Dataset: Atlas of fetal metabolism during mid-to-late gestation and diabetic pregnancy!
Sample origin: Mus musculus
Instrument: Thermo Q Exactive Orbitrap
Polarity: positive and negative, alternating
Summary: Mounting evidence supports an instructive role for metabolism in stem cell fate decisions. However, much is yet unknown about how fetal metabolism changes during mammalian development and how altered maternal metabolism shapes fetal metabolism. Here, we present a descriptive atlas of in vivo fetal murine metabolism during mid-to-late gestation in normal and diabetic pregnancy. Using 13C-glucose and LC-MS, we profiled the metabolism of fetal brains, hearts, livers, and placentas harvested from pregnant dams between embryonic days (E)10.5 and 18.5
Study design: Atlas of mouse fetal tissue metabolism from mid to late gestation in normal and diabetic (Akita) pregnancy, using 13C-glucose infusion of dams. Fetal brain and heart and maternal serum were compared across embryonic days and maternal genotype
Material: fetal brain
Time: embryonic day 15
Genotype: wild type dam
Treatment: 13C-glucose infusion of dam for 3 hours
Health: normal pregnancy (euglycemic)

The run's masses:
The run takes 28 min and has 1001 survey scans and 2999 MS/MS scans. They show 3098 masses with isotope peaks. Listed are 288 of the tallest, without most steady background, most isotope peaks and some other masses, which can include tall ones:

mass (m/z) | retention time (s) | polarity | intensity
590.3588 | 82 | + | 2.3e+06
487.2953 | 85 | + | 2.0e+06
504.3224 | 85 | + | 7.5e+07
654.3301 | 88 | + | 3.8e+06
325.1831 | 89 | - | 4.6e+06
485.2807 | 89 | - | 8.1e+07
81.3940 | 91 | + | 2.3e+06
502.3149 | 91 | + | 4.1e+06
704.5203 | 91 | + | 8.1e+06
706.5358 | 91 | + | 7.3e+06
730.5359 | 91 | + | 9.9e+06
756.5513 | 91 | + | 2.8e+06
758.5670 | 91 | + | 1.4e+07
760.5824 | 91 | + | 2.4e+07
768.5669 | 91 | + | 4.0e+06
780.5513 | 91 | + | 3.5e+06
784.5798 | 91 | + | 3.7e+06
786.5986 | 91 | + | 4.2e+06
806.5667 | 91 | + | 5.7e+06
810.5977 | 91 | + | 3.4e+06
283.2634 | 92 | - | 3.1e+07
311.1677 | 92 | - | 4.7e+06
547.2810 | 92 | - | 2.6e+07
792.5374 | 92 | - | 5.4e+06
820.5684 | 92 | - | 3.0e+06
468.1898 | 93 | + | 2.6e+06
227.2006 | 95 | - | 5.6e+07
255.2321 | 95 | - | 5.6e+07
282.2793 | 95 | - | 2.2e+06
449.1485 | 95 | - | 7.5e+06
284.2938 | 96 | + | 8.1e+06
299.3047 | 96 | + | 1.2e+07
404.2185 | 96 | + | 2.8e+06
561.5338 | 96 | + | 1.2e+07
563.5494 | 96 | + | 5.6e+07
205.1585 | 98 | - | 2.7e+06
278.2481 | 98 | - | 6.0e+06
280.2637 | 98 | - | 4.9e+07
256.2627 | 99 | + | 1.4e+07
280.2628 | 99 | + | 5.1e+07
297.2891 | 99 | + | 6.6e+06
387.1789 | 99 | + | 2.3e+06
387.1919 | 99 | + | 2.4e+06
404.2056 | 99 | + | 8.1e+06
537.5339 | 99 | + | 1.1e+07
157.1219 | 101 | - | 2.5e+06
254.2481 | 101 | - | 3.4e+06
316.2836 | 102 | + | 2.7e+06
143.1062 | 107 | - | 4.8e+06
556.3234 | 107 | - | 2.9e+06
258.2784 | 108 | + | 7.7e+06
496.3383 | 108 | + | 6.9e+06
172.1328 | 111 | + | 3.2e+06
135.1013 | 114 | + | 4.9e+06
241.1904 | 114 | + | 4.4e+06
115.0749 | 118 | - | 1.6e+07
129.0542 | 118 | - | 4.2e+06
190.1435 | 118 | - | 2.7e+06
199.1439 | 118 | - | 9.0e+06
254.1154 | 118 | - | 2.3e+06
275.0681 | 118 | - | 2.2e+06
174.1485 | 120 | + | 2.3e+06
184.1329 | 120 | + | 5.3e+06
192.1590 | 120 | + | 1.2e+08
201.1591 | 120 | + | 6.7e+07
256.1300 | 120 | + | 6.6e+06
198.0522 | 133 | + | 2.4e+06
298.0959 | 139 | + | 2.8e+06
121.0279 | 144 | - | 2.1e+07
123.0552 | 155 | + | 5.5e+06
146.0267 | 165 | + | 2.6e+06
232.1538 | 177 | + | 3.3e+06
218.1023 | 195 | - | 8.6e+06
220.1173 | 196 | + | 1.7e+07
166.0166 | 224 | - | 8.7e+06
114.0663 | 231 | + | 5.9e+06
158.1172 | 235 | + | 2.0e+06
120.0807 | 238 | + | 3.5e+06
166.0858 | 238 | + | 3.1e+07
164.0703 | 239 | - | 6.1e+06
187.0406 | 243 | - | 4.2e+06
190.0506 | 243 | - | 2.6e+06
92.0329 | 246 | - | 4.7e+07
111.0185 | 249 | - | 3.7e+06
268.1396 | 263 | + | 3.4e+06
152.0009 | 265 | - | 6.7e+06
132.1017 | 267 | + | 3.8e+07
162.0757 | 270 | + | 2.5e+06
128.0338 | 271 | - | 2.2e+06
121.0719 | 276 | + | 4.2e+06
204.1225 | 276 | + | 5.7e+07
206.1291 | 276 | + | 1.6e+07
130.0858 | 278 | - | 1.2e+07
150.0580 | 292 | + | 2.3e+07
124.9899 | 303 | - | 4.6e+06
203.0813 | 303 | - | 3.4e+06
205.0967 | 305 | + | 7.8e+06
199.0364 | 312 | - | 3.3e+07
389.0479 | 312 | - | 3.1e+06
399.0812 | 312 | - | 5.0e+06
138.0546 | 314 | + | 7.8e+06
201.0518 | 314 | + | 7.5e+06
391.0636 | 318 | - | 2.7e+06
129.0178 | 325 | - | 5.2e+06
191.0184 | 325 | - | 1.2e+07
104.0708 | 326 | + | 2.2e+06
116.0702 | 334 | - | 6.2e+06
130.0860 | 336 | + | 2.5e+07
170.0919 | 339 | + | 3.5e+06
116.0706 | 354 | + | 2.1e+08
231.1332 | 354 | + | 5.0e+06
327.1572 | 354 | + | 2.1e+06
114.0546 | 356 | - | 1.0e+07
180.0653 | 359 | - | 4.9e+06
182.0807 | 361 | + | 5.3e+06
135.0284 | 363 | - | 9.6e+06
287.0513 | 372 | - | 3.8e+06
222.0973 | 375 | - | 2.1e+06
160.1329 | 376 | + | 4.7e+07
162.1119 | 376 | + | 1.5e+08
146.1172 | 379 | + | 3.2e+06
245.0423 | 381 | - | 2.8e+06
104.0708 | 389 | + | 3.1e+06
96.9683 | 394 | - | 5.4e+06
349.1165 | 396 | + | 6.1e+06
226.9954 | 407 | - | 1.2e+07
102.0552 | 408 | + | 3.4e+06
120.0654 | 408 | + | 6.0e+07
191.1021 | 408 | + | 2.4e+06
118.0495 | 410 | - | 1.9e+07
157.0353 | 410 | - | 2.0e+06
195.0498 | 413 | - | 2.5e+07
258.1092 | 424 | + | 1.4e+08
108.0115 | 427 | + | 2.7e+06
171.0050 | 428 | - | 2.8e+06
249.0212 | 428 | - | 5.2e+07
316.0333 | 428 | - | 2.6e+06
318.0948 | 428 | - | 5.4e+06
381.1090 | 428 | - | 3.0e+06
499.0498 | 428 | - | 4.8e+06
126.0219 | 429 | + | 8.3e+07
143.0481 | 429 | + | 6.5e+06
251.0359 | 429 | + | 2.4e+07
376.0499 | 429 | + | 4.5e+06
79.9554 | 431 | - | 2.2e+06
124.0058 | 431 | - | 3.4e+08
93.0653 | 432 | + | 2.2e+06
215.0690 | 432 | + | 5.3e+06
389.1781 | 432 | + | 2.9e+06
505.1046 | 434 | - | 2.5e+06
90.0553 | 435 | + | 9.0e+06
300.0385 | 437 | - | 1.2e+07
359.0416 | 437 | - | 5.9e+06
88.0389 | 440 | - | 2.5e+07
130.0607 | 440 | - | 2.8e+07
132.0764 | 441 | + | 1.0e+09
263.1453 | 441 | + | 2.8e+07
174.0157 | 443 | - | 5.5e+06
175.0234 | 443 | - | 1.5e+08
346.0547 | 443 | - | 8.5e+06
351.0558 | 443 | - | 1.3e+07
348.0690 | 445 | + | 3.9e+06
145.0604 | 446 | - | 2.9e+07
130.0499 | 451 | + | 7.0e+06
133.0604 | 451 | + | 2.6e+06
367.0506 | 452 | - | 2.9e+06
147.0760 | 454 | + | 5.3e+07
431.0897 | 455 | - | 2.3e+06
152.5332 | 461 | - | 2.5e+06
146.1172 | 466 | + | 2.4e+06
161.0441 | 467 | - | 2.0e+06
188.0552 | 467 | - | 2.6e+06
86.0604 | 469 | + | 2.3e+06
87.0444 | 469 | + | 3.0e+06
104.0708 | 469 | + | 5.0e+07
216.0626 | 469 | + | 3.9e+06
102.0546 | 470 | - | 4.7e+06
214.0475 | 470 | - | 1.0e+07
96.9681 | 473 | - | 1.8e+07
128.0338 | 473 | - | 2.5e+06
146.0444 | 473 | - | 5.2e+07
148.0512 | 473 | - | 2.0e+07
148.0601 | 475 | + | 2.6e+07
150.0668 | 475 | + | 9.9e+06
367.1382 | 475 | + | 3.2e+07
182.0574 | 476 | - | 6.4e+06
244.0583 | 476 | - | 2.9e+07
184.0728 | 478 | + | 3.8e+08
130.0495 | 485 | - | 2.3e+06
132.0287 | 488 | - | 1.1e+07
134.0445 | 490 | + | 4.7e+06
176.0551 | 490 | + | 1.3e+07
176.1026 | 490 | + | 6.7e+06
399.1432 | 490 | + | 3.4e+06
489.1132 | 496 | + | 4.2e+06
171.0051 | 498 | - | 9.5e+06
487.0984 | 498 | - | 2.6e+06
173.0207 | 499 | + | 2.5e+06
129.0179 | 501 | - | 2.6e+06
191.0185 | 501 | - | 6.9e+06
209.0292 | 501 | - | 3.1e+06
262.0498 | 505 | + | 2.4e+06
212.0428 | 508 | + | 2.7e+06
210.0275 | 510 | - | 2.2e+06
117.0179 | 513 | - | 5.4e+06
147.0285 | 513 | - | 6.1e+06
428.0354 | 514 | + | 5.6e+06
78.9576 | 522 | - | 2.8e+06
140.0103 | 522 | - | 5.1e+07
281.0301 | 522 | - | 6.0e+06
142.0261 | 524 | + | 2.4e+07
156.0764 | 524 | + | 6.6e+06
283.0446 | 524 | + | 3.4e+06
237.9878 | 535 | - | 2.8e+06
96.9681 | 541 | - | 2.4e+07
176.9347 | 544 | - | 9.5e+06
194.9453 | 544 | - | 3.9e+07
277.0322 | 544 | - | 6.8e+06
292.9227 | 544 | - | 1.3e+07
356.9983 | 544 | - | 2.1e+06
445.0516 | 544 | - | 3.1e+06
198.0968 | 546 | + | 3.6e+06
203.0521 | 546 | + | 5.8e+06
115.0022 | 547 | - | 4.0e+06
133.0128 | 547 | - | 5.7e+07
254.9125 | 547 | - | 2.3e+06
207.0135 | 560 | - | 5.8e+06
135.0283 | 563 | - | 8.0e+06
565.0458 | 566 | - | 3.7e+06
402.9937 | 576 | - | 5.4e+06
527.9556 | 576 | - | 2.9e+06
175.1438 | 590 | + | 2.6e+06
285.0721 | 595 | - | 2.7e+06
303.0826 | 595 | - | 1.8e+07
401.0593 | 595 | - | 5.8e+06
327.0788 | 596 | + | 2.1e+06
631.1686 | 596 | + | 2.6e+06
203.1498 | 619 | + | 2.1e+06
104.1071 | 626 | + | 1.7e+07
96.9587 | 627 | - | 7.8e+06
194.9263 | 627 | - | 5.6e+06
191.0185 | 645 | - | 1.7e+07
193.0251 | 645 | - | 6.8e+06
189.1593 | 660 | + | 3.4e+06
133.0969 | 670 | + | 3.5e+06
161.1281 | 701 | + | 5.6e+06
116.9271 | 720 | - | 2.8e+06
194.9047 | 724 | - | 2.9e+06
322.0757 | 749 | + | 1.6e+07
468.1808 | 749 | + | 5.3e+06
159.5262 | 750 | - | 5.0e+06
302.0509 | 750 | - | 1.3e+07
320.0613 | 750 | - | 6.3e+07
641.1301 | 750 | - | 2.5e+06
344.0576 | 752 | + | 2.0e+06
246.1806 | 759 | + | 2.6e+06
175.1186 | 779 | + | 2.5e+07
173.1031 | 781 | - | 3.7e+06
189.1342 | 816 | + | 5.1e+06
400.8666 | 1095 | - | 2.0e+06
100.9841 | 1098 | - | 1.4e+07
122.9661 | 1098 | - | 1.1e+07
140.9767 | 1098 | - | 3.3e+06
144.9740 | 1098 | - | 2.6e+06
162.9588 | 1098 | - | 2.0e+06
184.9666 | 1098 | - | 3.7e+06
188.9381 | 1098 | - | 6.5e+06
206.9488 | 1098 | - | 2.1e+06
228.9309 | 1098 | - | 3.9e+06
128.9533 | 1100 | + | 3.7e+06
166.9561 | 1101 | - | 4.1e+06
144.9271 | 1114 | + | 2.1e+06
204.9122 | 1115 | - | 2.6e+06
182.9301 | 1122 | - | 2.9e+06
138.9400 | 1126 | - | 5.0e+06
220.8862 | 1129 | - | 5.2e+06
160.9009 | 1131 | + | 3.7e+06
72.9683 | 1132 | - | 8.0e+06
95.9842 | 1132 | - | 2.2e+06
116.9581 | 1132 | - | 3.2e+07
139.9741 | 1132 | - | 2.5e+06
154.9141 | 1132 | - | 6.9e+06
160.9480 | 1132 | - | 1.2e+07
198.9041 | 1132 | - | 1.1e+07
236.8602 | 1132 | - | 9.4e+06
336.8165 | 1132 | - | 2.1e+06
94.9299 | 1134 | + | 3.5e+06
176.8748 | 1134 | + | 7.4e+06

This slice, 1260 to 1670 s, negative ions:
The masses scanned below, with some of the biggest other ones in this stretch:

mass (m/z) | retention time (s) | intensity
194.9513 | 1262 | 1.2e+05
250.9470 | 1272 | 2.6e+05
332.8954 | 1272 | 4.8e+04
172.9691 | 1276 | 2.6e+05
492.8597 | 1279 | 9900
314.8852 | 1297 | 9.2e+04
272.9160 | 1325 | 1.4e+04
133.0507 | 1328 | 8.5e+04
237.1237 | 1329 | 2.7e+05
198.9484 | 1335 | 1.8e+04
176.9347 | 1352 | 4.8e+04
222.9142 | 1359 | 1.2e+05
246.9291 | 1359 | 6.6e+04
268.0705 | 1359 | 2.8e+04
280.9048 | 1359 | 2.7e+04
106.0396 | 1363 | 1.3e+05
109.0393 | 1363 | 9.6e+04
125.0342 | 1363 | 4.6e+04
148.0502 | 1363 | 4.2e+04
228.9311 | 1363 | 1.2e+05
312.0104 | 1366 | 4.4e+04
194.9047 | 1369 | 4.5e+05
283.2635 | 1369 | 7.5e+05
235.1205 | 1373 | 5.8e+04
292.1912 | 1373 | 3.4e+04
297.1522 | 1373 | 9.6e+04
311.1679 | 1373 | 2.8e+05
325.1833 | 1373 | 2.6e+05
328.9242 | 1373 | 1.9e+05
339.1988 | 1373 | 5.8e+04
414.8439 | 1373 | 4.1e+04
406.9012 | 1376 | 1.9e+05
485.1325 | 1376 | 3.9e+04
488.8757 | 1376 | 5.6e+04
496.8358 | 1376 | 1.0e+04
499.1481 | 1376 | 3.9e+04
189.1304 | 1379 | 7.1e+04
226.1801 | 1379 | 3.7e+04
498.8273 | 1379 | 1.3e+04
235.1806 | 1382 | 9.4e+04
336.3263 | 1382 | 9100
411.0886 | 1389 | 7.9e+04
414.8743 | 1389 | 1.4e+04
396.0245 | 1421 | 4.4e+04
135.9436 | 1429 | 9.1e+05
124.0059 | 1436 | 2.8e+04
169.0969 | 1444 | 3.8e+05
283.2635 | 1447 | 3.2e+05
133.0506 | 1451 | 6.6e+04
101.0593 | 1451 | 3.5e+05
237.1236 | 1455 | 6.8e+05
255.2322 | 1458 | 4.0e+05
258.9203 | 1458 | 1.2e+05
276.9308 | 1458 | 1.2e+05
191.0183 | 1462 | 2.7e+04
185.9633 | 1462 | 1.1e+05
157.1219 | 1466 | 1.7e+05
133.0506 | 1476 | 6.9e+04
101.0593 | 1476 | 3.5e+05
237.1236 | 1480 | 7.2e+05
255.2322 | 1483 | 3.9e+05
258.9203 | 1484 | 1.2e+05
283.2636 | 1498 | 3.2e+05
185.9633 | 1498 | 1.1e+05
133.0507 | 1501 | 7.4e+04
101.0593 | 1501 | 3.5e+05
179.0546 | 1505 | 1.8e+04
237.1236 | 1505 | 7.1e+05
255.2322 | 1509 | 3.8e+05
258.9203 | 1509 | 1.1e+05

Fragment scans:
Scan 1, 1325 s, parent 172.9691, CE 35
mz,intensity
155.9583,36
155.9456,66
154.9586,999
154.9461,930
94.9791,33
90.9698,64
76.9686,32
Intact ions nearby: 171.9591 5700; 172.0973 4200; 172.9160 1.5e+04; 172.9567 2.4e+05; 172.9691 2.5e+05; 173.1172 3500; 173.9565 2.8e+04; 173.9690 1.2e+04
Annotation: Likely inorganic or metal-containing ion. (p = 0.80) The spectrum may be mixed.

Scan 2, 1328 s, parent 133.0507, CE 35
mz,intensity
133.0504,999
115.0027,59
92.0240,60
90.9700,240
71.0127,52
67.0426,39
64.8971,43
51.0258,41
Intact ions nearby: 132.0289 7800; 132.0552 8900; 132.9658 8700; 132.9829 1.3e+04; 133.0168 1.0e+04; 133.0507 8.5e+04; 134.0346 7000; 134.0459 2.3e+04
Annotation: Composition C5H9O4-; not identified further. This scan alone may not settle the call.

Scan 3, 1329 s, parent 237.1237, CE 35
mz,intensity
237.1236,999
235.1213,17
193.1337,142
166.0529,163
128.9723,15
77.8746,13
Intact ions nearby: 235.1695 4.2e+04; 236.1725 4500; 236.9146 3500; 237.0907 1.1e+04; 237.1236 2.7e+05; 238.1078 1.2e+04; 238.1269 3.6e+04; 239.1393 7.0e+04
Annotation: Ion formula probably C12H17N2O3-. This scan alone may not settle the call.

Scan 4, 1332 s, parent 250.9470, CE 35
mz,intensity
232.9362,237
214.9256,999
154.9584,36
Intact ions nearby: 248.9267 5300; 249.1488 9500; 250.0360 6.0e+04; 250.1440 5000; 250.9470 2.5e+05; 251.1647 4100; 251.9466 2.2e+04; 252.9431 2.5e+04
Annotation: Likely inorganic or metal-containing ion. (p = 0.80)

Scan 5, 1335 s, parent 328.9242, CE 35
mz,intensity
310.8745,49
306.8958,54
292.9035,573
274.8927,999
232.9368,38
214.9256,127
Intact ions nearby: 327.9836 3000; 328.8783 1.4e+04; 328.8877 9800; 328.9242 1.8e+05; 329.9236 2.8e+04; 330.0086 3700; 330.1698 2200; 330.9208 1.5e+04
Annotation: Likely inorganic or metal-containing ion. (p = 0.80)

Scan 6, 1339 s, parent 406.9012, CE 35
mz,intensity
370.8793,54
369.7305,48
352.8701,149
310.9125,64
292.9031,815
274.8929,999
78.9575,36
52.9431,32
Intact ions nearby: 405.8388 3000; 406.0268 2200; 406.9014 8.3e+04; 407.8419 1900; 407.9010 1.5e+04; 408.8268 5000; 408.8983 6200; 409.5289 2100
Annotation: Likely inorganic or metal-containing ion. (p = 0.80)

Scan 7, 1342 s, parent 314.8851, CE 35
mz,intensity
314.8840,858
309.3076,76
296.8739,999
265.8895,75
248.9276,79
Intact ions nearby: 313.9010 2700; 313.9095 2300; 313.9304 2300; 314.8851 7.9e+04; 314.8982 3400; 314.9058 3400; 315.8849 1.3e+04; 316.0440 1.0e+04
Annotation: Likely inorganic or metal-containing ion. (p = 0.65)

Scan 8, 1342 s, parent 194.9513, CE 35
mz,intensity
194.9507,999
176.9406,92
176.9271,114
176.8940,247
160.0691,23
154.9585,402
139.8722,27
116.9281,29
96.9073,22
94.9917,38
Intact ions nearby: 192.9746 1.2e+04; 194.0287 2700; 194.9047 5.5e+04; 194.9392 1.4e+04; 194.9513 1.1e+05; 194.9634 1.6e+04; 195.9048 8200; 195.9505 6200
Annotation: Likely inorganic or metal-containing ion. (p = 0.80)

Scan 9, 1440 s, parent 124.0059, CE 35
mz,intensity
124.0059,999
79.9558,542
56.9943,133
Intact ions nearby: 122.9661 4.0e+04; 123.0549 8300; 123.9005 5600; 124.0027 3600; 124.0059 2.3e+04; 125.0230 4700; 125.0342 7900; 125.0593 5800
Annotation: Likely inorganic or metal-containing ion. This scan alone may not settle the call. (p = 0.78)

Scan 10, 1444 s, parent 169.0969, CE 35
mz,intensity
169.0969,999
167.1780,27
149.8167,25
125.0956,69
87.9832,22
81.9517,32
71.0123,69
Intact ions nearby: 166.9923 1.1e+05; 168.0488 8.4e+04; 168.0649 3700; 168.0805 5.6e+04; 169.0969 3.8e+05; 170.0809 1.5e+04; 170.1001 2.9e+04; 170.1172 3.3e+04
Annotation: Ion formula probably C8H13N2O2-. The call may need more than this one scan.

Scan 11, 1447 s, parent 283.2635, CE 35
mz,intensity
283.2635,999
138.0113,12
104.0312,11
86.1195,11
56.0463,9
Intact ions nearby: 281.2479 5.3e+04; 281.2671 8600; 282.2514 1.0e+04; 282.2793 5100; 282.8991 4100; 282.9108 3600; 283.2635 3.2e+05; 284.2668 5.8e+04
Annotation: Composition C18H35O2-; not identified further.

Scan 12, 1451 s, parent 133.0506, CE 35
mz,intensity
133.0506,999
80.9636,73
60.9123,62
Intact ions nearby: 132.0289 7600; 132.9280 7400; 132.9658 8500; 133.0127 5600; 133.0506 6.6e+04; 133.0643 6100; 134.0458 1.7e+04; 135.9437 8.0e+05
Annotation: Composition C5H9O4-; not identified further. This scan alone may not settle the call.

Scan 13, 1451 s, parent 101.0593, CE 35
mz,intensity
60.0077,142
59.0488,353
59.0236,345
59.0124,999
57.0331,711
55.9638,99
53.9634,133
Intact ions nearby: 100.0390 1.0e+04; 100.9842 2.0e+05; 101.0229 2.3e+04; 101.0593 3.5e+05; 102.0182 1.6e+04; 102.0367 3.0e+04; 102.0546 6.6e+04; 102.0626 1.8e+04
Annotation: Neutral losses: C2H2O to 59.0488, C3H6 to 59.0124.

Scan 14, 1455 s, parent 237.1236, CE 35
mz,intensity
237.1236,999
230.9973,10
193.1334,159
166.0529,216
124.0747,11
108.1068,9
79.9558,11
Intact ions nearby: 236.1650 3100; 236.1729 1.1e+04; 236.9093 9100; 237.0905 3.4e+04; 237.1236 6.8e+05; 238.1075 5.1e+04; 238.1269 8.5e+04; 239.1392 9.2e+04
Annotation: Ion formula probably C12H17N2O3-.

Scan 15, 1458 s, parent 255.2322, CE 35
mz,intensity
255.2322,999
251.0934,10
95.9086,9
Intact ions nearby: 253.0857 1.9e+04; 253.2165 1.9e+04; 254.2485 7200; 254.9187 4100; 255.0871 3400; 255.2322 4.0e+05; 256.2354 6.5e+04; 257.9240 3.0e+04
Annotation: Ion formula probably C16H31O2-. This scan alone may not settle the call.

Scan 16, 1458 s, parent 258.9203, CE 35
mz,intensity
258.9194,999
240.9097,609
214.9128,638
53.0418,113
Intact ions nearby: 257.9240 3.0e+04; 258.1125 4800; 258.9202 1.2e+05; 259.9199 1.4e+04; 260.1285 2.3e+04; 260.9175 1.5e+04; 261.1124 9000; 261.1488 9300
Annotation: Likely inorganic or metal-containing ion. This scan alone may not settle the call. (p = 0.78)

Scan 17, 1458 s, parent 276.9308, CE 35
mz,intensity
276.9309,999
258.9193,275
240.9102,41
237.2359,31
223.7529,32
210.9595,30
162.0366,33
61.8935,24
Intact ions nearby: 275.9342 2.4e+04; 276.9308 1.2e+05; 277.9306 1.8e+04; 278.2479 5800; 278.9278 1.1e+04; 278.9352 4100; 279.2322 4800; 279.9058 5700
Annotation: Likely inorganic or metal-containing ion. (p = 0.65)

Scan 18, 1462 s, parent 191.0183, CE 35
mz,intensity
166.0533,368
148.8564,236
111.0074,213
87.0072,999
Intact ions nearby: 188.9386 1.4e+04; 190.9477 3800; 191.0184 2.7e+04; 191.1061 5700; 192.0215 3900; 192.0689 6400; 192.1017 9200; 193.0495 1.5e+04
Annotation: Composition C6H7O7-; not identified further. This scan alone may not settle the call. Some main peaks are unassigned, so the spectrum may be mixed.

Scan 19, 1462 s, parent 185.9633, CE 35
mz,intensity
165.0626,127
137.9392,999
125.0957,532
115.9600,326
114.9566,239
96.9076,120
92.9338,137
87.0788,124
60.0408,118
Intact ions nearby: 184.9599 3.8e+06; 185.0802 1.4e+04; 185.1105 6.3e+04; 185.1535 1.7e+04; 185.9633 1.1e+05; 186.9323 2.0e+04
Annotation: Likely inorganic or metal-containing ion. (p = 0.80)

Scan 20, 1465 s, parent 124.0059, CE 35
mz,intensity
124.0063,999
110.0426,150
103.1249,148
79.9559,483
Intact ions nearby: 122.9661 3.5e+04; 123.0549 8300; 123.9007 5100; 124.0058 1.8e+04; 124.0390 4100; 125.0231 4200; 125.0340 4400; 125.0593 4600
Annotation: Likely inorganic or metal-containing ion. This scan alone may not settle the call. (p = 0.78)

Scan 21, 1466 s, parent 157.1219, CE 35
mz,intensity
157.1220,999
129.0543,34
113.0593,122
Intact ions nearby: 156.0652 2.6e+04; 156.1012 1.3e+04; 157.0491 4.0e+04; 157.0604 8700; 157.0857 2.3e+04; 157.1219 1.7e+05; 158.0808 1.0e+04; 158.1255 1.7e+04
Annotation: Ion formula probably C9H17O2-.

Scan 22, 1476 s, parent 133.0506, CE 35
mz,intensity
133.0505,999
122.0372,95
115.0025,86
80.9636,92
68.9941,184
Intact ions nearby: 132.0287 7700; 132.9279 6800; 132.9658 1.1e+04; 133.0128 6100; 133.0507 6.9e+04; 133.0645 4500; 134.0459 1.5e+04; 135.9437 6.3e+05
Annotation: Ion formula probably C5H9O4-.

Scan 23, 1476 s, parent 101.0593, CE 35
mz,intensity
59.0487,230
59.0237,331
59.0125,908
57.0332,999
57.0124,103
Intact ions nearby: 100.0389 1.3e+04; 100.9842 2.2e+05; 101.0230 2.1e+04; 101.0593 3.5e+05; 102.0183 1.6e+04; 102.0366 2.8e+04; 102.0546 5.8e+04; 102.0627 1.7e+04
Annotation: Neutral losses: C2H2O to 59.0487, C3H6 to 59.0125.

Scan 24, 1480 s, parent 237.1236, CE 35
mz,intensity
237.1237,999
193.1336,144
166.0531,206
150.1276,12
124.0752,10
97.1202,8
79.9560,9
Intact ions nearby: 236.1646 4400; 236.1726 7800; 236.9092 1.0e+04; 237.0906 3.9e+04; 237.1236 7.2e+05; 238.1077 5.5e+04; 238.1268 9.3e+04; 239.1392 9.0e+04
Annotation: Ion formula probably C12H17N2O3-.

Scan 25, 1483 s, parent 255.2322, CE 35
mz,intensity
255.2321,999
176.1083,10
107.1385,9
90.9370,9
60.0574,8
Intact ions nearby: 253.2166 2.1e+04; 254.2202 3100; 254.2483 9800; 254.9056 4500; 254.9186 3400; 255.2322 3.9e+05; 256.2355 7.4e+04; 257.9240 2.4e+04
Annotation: Ion formula probably C16H31O2-.

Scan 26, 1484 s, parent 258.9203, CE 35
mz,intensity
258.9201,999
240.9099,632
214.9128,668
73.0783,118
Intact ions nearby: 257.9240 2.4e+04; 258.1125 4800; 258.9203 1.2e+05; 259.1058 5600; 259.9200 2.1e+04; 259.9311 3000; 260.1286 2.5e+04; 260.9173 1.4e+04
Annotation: Likely inorganic or metal-containing ion. This scan alone may not settle the call. (p = 0.78)

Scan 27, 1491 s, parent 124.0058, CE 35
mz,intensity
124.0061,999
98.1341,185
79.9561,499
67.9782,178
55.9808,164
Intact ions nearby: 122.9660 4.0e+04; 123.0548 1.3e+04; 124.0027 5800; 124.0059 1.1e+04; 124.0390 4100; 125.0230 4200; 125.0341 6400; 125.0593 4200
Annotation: Likely inorganic or metal-containing ion. (p = 0.65) The spectrum may be mixed.

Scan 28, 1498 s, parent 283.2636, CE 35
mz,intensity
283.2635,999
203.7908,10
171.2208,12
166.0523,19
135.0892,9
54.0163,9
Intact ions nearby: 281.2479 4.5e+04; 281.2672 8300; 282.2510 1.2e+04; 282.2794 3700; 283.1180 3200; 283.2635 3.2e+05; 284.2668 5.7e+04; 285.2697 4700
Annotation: Composition C18H35O2-; not identified further.

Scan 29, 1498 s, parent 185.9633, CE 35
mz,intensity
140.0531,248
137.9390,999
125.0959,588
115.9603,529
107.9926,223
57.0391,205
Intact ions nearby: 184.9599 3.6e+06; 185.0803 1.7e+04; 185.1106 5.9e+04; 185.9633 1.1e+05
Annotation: Likely inorganic or metal-containing ion. This scan alone may not settle the call. (p = 0.78)

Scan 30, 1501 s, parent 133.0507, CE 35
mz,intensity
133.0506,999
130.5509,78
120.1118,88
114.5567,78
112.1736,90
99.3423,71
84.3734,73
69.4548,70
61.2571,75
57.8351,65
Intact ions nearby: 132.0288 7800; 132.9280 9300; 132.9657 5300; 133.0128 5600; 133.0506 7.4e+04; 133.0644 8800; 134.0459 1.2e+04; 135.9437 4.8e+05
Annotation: Ion formula probably C5H9O4-. This scan alone may not settle the call.

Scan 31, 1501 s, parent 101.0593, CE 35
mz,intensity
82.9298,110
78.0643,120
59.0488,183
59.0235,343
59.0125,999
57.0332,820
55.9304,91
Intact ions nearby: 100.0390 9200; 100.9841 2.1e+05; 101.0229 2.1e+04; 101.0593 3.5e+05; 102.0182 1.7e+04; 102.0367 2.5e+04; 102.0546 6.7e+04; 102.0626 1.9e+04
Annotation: Neutral losses: C2H2O to 59.0488, C3H6 to 59.0125.

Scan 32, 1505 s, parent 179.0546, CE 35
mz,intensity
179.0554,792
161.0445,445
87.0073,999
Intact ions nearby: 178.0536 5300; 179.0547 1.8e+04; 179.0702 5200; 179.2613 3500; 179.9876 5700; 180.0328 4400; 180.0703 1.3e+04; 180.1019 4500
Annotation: Ion formula probably C6H11O6-. This scan alone may not settle the call.

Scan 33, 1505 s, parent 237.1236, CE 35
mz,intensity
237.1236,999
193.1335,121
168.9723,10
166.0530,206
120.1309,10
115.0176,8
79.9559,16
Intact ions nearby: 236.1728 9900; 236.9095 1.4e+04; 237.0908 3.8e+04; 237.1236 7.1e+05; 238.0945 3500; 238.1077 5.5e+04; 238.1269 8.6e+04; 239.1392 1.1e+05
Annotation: Ion formula probably C12H17N2O3-. This scan alone may not settle the call.

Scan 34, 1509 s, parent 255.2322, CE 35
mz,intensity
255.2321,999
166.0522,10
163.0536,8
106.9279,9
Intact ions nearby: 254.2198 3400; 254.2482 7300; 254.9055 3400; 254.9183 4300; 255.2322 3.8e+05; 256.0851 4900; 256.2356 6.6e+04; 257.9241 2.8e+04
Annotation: Composition C16H31O2-; not identified further.

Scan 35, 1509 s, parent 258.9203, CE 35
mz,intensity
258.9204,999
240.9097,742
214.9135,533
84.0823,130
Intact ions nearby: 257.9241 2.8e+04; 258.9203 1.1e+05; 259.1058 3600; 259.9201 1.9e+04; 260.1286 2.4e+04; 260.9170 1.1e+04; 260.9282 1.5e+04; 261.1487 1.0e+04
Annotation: Likely inorganic or metal-containing ion. This scan alone may not settle the call. (p = 0.78)

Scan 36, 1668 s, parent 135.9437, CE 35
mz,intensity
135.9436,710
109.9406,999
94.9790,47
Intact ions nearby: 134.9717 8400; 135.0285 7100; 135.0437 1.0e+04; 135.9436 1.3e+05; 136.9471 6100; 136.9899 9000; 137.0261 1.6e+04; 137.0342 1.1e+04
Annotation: Likely inorganic or metal-containing ion. (p = 0.65)

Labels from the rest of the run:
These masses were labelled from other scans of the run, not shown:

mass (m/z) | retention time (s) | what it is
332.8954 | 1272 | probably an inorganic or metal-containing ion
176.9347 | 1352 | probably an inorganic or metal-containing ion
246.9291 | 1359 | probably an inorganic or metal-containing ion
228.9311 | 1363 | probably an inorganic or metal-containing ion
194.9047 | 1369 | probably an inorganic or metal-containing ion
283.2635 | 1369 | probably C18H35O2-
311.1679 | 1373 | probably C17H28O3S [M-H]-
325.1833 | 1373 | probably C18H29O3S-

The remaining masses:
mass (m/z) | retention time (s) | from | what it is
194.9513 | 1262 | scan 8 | probably an inorganic or metal-containing ion
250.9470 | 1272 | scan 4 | probably an inorganic or metal-containing ion
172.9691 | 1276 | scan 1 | probably an inorganic or metal-containing ion
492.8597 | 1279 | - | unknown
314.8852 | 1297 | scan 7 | probably an inorganic or metal-containing ion
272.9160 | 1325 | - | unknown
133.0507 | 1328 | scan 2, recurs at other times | probably C5H9O4- (perhaps background, or a peak's tail)
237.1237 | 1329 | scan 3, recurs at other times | tentatively C12H17N2O3- (perhaps background, or a peak's tail)
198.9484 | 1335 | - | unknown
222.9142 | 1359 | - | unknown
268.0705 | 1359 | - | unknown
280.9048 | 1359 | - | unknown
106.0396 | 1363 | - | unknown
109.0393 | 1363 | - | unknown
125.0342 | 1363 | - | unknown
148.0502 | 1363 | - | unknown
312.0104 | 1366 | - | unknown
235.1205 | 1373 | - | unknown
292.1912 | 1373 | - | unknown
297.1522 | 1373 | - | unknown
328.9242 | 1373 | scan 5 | probably an inorganic or metal-containing ion
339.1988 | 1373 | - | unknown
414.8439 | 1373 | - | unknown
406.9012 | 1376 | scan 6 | probably an inorganic or metal-containing ion
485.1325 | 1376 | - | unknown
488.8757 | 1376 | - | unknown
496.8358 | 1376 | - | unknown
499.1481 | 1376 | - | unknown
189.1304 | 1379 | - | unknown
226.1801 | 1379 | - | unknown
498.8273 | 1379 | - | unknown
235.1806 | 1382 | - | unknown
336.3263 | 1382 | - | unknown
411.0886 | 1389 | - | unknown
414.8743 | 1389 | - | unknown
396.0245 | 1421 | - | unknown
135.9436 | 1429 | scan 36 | probably an inorganic or metal-containing ion
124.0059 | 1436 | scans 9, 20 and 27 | probably an inorganic or metal-containing ion
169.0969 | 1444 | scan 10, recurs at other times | tentatively C8H13N2O2- (perhaps background, or a peak's tail)
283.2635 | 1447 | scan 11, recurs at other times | probably C18H35O2- (perhaps background, or a peak's tail)
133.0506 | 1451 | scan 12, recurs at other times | probably C5H9O4- (perhaps background, or a peak's tail)
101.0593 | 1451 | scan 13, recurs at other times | unknown (perhaps background, or a peak's tail)
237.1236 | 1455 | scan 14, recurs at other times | tentatively C12H17N2O3- (perhaps background, or a peak's tail)
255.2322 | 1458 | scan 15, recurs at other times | tentatively C16H31O2- (perhaps background, or a peak's tail)
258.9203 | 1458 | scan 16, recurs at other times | probably an inorganic or metal-containing ion (perhaps background, or a peak's tail)
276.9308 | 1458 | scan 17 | probably an inorganic or metal-containing ion
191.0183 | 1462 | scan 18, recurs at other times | probably C6H7O7- (the spectrum may be mixed) (perhaps background, or a peak's tail)
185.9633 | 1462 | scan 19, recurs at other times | probably an inorganic or metal-containing ion (perhaps background, or a peak's tail)
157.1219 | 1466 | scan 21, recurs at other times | tentatively C9H17O2- (perhaps background, or a peak's tail)
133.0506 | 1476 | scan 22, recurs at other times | tentatively C5H9O4- (perhaps background, or a peak's tail)
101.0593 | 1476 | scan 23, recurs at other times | unknown (perhaps background, or a peak's tail)
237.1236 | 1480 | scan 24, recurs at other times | tentatively C12H17N2O3- (perhaps background, or a peak's tail)
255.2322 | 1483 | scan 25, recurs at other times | tentatively C16H31O2- (perhaps background, or a peak's tail)
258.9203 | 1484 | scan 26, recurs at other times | probably an inorganic or metal-containing ion (perhaps background, or a peak's tail)
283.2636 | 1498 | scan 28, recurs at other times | probably C18H35O2- (perhaps background, or a peak's tail)
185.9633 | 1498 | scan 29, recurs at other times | probably an inorganic or metal-containing ion (perhaps background, or a peak's tail)
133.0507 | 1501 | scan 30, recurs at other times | tentatively C5H9O4- (perhaps background, or a peak's tail)
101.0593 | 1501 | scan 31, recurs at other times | unknown (perhaps background, or a peak's tail)
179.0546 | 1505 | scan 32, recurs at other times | tentatively C6H11O6- (perhaps background, or a peak's tail)
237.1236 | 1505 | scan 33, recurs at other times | tentatively C12H17N2O3- (perhaps background, or a peak's tail)
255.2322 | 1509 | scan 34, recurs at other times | probably C16H31O2- (perhaps background, or a peak's tail)
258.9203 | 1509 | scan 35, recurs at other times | probably an inorganic or metal-containing ion (perhaps background, or a peak's tail)